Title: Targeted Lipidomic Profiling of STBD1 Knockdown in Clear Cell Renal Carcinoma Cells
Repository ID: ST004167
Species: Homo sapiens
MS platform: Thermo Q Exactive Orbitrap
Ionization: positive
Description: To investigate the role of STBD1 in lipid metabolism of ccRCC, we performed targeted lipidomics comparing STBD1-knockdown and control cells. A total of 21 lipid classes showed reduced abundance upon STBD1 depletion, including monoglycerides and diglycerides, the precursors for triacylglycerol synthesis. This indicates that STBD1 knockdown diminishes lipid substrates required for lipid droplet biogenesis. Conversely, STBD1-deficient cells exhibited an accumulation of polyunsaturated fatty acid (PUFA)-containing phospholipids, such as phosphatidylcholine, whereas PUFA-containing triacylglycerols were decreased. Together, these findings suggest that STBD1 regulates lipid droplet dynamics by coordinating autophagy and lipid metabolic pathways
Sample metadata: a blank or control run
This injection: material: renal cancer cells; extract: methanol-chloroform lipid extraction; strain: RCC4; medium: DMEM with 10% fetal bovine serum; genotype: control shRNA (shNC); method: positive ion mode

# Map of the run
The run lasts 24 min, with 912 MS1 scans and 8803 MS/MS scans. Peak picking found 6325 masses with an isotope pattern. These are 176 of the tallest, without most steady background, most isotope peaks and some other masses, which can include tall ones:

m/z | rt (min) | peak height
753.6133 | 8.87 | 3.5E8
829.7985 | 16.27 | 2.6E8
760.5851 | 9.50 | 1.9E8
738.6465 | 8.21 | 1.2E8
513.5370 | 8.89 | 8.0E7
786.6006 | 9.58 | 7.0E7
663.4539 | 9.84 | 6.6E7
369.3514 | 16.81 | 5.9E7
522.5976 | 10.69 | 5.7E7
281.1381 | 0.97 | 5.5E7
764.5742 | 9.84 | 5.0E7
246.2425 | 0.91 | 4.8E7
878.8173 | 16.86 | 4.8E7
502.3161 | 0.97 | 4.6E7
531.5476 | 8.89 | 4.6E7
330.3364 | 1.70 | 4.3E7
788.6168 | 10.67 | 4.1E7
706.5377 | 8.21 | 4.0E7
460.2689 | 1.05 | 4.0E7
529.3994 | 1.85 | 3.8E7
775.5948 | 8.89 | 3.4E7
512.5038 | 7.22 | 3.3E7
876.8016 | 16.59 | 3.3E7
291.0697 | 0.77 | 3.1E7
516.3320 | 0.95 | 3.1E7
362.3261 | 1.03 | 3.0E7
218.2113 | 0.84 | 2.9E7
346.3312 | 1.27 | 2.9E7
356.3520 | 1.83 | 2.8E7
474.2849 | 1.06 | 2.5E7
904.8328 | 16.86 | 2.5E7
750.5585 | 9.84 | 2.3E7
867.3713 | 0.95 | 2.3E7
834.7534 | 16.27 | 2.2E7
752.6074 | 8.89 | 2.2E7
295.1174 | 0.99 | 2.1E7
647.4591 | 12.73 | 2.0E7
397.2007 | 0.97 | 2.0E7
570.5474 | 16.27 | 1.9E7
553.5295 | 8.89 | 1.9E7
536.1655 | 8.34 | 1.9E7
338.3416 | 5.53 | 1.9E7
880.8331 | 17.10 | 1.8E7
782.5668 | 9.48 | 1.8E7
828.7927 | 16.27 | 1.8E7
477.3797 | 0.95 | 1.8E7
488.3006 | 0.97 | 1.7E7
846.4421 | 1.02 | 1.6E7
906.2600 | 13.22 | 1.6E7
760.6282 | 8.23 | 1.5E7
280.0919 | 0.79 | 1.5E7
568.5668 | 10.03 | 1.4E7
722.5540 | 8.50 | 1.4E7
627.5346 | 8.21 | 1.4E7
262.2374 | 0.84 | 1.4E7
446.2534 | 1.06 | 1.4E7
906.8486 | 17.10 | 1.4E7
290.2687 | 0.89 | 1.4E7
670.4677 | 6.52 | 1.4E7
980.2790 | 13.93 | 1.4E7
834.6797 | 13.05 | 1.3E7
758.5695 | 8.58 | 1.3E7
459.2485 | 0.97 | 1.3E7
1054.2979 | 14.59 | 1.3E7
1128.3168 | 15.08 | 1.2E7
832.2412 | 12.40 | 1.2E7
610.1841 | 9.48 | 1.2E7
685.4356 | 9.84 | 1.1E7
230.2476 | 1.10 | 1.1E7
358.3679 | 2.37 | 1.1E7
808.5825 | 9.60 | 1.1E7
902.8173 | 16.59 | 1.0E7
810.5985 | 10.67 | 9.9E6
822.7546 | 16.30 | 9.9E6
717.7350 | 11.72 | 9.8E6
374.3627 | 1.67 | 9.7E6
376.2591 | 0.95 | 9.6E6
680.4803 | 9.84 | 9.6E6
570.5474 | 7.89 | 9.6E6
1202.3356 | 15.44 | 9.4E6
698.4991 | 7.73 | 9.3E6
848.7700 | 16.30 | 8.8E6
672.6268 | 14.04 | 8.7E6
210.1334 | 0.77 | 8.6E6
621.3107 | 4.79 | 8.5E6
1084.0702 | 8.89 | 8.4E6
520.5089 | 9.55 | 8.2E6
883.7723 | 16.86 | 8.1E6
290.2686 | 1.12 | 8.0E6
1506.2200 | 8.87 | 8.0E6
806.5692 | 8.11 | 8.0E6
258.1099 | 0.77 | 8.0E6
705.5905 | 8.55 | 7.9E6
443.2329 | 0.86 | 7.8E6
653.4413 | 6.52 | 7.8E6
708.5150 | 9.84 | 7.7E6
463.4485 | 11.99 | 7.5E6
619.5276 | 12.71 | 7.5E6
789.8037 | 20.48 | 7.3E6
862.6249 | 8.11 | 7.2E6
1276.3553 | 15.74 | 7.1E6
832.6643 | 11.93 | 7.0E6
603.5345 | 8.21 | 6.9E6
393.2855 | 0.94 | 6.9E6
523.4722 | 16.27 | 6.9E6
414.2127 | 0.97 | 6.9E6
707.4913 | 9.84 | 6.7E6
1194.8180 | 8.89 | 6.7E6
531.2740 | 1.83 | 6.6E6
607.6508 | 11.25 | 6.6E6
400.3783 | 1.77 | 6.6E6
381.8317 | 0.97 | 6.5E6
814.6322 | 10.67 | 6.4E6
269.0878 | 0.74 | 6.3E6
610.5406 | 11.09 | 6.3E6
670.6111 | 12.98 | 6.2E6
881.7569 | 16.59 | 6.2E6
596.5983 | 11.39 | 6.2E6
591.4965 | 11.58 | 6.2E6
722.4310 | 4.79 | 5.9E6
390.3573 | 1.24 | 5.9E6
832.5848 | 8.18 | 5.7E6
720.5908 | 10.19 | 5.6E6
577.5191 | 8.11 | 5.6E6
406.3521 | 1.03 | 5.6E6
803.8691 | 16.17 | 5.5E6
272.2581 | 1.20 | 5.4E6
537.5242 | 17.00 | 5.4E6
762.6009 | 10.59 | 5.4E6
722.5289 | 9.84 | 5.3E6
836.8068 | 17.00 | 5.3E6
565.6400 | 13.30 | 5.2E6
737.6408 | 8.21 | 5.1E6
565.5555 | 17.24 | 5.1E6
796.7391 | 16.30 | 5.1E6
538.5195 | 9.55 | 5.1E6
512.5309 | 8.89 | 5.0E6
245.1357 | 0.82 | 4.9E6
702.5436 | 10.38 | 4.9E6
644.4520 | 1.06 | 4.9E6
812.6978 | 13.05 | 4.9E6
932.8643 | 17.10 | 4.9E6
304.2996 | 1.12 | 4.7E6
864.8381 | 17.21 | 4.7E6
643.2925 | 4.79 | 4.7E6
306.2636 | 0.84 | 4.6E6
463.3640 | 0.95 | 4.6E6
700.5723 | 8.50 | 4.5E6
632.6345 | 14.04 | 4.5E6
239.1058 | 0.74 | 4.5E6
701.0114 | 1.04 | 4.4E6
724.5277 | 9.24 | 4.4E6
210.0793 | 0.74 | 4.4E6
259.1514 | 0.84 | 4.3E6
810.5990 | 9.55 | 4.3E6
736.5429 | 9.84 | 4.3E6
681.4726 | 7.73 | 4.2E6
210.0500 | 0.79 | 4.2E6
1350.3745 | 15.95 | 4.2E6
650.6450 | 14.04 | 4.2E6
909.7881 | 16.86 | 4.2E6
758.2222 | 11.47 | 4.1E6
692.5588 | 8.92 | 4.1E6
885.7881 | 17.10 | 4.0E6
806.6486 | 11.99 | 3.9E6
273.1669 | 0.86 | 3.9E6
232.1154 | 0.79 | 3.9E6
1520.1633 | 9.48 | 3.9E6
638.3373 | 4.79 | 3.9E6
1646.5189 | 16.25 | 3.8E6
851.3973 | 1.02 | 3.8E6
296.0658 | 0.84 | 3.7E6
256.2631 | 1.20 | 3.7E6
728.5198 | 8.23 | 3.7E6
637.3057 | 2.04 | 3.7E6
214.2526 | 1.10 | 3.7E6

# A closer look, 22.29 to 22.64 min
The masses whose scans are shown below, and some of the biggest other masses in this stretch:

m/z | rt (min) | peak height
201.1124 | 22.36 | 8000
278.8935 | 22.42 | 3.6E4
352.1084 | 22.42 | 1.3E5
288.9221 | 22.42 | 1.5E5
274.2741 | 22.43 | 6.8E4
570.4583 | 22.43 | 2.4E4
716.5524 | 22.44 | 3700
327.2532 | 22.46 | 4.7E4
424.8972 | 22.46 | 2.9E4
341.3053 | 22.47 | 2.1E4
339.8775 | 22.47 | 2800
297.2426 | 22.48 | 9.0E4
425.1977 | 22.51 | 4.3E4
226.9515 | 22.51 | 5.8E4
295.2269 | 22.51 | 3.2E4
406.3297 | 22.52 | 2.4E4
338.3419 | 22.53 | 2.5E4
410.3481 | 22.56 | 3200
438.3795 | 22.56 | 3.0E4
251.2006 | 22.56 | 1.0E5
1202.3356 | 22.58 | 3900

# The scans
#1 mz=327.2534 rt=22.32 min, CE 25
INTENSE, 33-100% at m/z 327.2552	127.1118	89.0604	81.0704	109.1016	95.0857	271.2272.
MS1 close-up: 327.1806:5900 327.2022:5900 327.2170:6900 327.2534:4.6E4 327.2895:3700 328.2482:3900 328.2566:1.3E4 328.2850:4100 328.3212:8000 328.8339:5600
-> Composition C19H35O4+; not identified further.
Peak formulas, by exact mass:
  327.2552 = C19H35O4+ precursor
  271.2272 = C16H31O3+ loss of C3H4O
  127.1118 = C8H15O+
  109.1016 = C8H13+
  95.0857 = C7H11+
  81.0704 = C6H9+

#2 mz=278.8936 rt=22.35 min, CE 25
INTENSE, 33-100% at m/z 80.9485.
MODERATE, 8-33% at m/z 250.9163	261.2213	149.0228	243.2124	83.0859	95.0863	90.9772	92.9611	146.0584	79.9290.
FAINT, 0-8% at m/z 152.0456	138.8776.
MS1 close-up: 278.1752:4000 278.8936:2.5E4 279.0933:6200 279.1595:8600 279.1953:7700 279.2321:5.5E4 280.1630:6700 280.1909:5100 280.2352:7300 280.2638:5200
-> Reads as inorganic or metal-containing ion. This scan alone may not settle the call. The spectrum may be mixed.

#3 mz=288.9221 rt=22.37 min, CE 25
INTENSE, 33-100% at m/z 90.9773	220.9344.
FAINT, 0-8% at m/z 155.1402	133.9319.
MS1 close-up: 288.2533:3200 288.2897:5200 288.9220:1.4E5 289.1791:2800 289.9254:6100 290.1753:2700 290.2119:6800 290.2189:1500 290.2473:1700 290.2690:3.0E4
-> Reads as inorganic or metal-containing ion.

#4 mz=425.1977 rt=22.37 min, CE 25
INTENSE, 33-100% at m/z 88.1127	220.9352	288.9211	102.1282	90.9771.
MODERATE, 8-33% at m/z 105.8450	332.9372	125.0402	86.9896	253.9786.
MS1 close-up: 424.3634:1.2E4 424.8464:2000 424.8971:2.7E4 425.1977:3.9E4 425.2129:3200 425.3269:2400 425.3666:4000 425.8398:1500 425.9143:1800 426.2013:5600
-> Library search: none. No formula scored well. Fragments with one fitting formula: 102.1282 C6H16N+, 88.1127 C5H14N+. The spectrum may be mixed.

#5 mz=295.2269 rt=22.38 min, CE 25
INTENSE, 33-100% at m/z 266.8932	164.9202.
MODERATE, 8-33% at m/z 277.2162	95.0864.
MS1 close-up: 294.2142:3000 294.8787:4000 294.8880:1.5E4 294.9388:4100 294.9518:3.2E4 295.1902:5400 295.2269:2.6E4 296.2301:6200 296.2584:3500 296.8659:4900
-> Best ion formula, uncertain: C18H31O3+. Much of the strong signal is not assigned to this ion. The spectrum may be mixed.

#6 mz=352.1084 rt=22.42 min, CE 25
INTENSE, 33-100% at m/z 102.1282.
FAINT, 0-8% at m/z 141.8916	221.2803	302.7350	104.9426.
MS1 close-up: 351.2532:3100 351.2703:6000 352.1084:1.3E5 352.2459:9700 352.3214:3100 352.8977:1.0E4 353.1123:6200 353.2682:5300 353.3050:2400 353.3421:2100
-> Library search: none. Formula candidates: C9H22NO13+ 0.30. Fragments with one fitting formula: 102.1282 C6H16N+.

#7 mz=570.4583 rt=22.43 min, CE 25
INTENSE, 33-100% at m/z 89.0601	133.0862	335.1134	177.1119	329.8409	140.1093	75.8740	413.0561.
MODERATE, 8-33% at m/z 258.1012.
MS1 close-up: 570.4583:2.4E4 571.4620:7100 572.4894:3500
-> Best ion formula, uncertain: C29H64NO9+. Much of the strong signal is not assigned to this ion.

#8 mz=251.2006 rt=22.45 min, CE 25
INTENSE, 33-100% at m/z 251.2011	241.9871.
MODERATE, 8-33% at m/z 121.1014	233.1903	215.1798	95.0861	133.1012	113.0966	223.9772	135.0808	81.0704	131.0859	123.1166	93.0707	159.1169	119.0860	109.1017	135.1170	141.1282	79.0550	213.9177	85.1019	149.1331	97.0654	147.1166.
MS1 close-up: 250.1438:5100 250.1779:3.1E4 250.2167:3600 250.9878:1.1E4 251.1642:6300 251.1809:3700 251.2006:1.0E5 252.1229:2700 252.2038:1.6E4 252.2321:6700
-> Composition C16H27O2+; not identified further.
Peak formulas, by exact mass:
  251.2011 = C16H27O2+ precursor
  233.1903 = C16H25O+ loss of H2O
  215.1798 = C16H23+ loss of 2 H2O
  149.1331 = C11H17+
  147.1166 = C11H15+
  141.1282 = C9H17O+
  135.1170 = C10H15+
  135.0808 = C9H11O+
  133.1012 = C10H13+
  131.0859 = C10H11+
  123.1166 = C9H15+
  121.1014 = C9H13+
  119.0860 = C9H11+
  113.0966 = C7H13O+
  109.1017 = C8H13+
  97.0654 = C6H9O+
  95.0861 = C7H11+
  93.0707 = C7H9+
  85.1019 = C6H13+
  81.0704 = C6H9+
  79.0550 = C6H7+

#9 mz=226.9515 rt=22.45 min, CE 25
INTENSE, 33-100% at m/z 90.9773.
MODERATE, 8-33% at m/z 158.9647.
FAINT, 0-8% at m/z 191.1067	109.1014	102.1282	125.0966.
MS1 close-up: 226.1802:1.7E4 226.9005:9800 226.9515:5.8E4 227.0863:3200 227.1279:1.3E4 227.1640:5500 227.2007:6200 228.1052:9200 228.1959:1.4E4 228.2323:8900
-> Reads as salt cluster ion.

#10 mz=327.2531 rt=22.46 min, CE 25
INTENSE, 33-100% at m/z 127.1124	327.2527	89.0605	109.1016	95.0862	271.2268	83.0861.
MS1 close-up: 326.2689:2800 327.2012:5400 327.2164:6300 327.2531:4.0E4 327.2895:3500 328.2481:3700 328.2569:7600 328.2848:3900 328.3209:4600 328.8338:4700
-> Composition C19H35O4+; not identified further.
Peak formulas, by exact mass:
  327.2527 = C19H35O4+ precursor
  127.1124 = C8H15O+
  109.1016 = C8H13+
  95.0862 = C7H11+
  83.0861 = C6H11+

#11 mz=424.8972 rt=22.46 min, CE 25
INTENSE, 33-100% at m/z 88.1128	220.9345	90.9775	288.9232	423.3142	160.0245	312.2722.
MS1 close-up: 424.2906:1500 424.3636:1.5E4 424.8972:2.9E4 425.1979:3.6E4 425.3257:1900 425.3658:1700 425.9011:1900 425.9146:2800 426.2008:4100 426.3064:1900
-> Reads as inorganic or metal-containing ion. The spectrum may be mixed.

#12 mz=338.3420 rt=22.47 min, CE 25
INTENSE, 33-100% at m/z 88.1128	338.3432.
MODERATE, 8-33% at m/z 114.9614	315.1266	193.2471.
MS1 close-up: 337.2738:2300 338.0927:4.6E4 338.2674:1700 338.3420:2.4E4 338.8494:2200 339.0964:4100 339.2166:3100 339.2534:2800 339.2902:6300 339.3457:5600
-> Best ion formula, uncertain: C22H44NO+. The spectrum may be mixed.
Peak formulas, by exact mass:
  338.3432 = C22H44NO+ precursor
  88.1128 = C5H14N+

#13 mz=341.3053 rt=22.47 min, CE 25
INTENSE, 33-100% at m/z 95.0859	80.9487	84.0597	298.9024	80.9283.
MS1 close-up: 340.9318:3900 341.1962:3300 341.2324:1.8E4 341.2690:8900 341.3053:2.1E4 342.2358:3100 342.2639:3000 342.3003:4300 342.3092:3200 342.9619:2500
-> Best ion formula, uncertain: C21H41O3+. Much of the strong signal is not assigned to this ion. The spectrum may be mixed.

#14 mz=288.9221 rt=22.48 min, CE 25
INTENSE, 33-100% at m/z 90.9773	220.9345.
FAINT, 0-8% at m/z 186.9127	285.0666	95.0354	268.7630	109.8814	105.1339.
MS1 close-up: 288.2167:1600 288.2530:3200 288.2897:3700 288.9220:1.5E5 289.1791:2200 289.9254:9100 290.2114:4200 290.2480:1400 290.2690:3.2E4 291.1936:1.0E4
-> Reads as inorganic or metal-containing ion.

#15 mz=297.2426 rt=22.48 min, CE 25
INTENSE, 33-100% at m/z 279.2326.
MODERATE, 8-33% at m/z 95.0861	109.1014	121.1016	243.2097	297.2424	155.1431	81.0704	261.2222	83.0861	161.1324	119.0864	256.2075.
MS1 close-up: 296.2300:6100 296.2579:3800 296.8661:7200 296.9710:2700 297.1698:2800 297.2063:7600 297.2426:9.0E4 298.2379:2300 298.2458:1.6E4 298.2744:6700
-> Composition C18H33O3+; not identified further.
Peak formulas, by exact mass:
  297.2424 = C18H33O3+ precursor
  279.2326 = C18H31O2+ loss of H2O
  261.2222 = C18H29O+ loss of 2 H2O
  161.1324 = C12H17+
  155.1431 = C10H19O+
  121.1016 = C9H13+
  119.0864 = C9H11+
  109.1014 = C8H13+
  95.0861 = C7H11+
  83.0861 = C6H11+
  81.0704 = C6H9+

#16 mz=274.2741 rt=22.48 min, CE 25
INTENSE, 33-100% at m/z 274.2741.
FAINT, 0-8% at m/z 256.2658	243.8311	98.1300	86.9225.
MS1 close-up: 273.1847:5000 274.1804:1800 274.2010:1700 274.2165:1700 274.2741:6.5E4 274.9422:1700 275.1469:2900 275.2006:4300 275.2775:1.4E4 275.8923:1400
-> Best ion formula, uncertain: C16H36NO2+.

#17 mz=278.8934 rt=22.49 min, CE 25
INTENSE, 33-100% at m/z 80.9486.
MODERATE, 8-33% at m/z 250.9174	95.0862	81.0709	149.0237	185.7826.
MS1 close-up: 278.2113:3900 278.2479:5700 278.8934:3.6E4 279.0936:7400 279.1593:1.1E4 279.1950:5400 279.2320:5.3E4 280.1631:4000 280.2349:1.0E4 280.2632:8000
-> Reads as inorganic or metal-containing ion. This scan alone may not settle the call. The spectrum may be mixed.

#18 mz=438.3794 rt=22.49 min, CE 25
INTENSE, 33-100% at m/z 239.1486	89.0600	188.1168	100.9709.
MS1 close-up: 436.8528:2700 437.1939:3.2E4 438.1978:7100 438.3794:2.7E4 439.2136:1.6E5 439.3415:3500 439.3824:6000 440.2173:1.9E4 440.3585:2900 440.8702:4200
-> Best ion formula, uncertain: C23H52NO6+. This scan alone may not settle the call.

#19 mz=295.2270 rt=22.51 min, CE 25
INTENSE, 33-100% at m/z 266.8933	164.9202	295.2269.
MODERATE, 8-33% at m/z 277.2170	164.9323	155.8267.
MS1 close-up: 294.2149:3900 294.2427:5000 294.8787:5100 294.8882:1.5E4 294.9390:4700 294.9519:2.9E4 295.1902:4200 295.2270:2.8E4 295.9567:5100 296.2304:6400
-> Best ion formula, uncertain: C18H31O3+. Much of the strong signal is not assigned to this ion. The spectrum may be mixed.

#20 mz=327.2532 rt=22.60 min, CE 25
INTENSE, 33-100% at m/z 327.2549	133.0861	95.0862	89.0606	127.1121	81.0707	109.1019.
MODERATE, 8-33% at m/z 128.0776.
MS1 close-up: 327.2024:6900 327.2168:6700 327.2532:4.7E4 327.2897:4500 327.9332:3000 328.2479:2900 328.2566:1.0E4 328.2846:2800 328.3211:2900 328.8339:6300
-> Composition C19H35O4+; not identified further.
Peak formulas, by exact mass:
  327.2549 = C19H35O4+ precursor
  127.1121 = C8H15O+
  109.1019 = C8H13+
  95.0862 = C7H11+
  81.0707 = C6H9+

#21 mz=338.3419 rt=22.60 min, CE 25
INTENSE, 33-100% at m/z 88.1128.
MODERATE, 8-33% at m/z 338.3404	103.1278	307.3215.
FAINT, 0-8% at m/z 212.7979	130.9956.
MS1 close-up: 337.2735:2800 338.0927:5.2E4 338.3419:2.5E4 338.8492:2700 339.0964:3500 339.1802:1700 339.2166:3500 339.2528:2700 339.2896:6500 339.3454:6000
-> Composition C22H44NO+; not identified further.
Structure candidates for C22H43NO [M+H]+, most likely first:
  N-pentylheptadec-9-enamide, CCCCCCCC=CCCCCCCCC(=O)NCCCCC, p=28%
  not listed, p=72%
Peak formulas, by exact mass:
  338.3404 = C22H44NO+ precursor
  88.1128 = C5H14N+

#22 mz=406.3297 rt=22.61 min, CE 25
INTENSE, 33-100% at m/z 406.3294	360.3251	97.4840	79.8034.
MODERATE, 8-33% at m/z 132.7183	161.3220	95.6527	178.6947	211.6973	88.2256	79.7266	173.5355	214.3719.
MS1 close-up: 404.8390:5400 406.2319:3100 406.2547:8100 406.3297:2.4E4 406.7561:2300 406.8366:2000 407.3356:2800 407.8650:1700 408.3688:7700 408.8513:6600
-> Best ion formula, uncertain: C23H45NNaO3+. This scan alone may not settle the call. Much of the strong signal is not assigned to this ion.

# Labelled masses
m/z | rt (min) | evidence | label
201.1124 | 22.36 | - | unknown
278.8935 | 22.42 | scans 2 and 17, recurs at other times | probably an inorganic or metal-containing ion (perhaps background, or a peak's tail)
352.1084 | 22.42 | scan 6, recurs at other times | unknown (perhaps background, or a peak's tail)
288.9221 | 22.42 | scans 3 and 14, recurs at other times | probably an inorganic or metal-containing ion (perhaps background, or a peak's tail)
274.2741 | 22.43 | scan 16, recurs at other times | tentatively C16H36NO2+ (perhaps background, or a peak's tail)
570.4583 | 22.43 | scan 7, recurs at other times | tentatively C29H64NO9+ (the spectrum may be mixed) (perhaps background, or a peak's tail)
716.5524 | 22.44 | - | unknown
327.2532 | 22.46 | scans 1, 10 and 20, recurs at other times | C19H35O4+ (perhaps background, or a peak's tail)
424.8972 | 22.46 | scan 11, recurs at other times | probably an inorganic or metal-containing ion (perhaps background, or a peak's tail)
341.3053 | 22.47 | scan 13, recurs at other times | tentatively C21H41O3+ (the spectrum may be mixed) (perhaps background, or a peak's tail)
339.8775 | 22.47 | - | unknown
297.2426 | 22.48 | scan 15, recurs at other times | C18H33O3+ (perhaps background, or a peak's tail)
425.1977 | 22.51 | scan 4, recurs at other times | unknown (perhaps background, or a peak's tail)
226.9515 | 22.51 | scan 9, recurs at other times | probably a salt cluster ion (perhaps background, or a peak's tail)
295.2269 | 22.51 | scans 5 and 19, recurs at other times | tentatively C18H31O3+ (the spectrum may be mixed) (perhaps background, or a peak's tail)
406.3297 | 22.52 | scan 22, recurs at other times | tentatively C23H45NNaO3+ (the spectrum may be mixed) (perhaps background, or a peak's tail)
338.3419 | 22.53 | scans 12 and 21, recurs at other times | tentatively C22H44NO+ (the spectrum may be mixed) (perhaps background, or a peak's tail)
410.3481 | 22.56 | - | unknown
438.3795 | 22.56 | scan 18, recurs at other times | tentatively C23H52NO6+ (perhaps background, or a peak's tail)
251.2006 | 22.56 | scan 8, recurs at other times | C16H27O2+ (perhaps background, or a peak's tail)
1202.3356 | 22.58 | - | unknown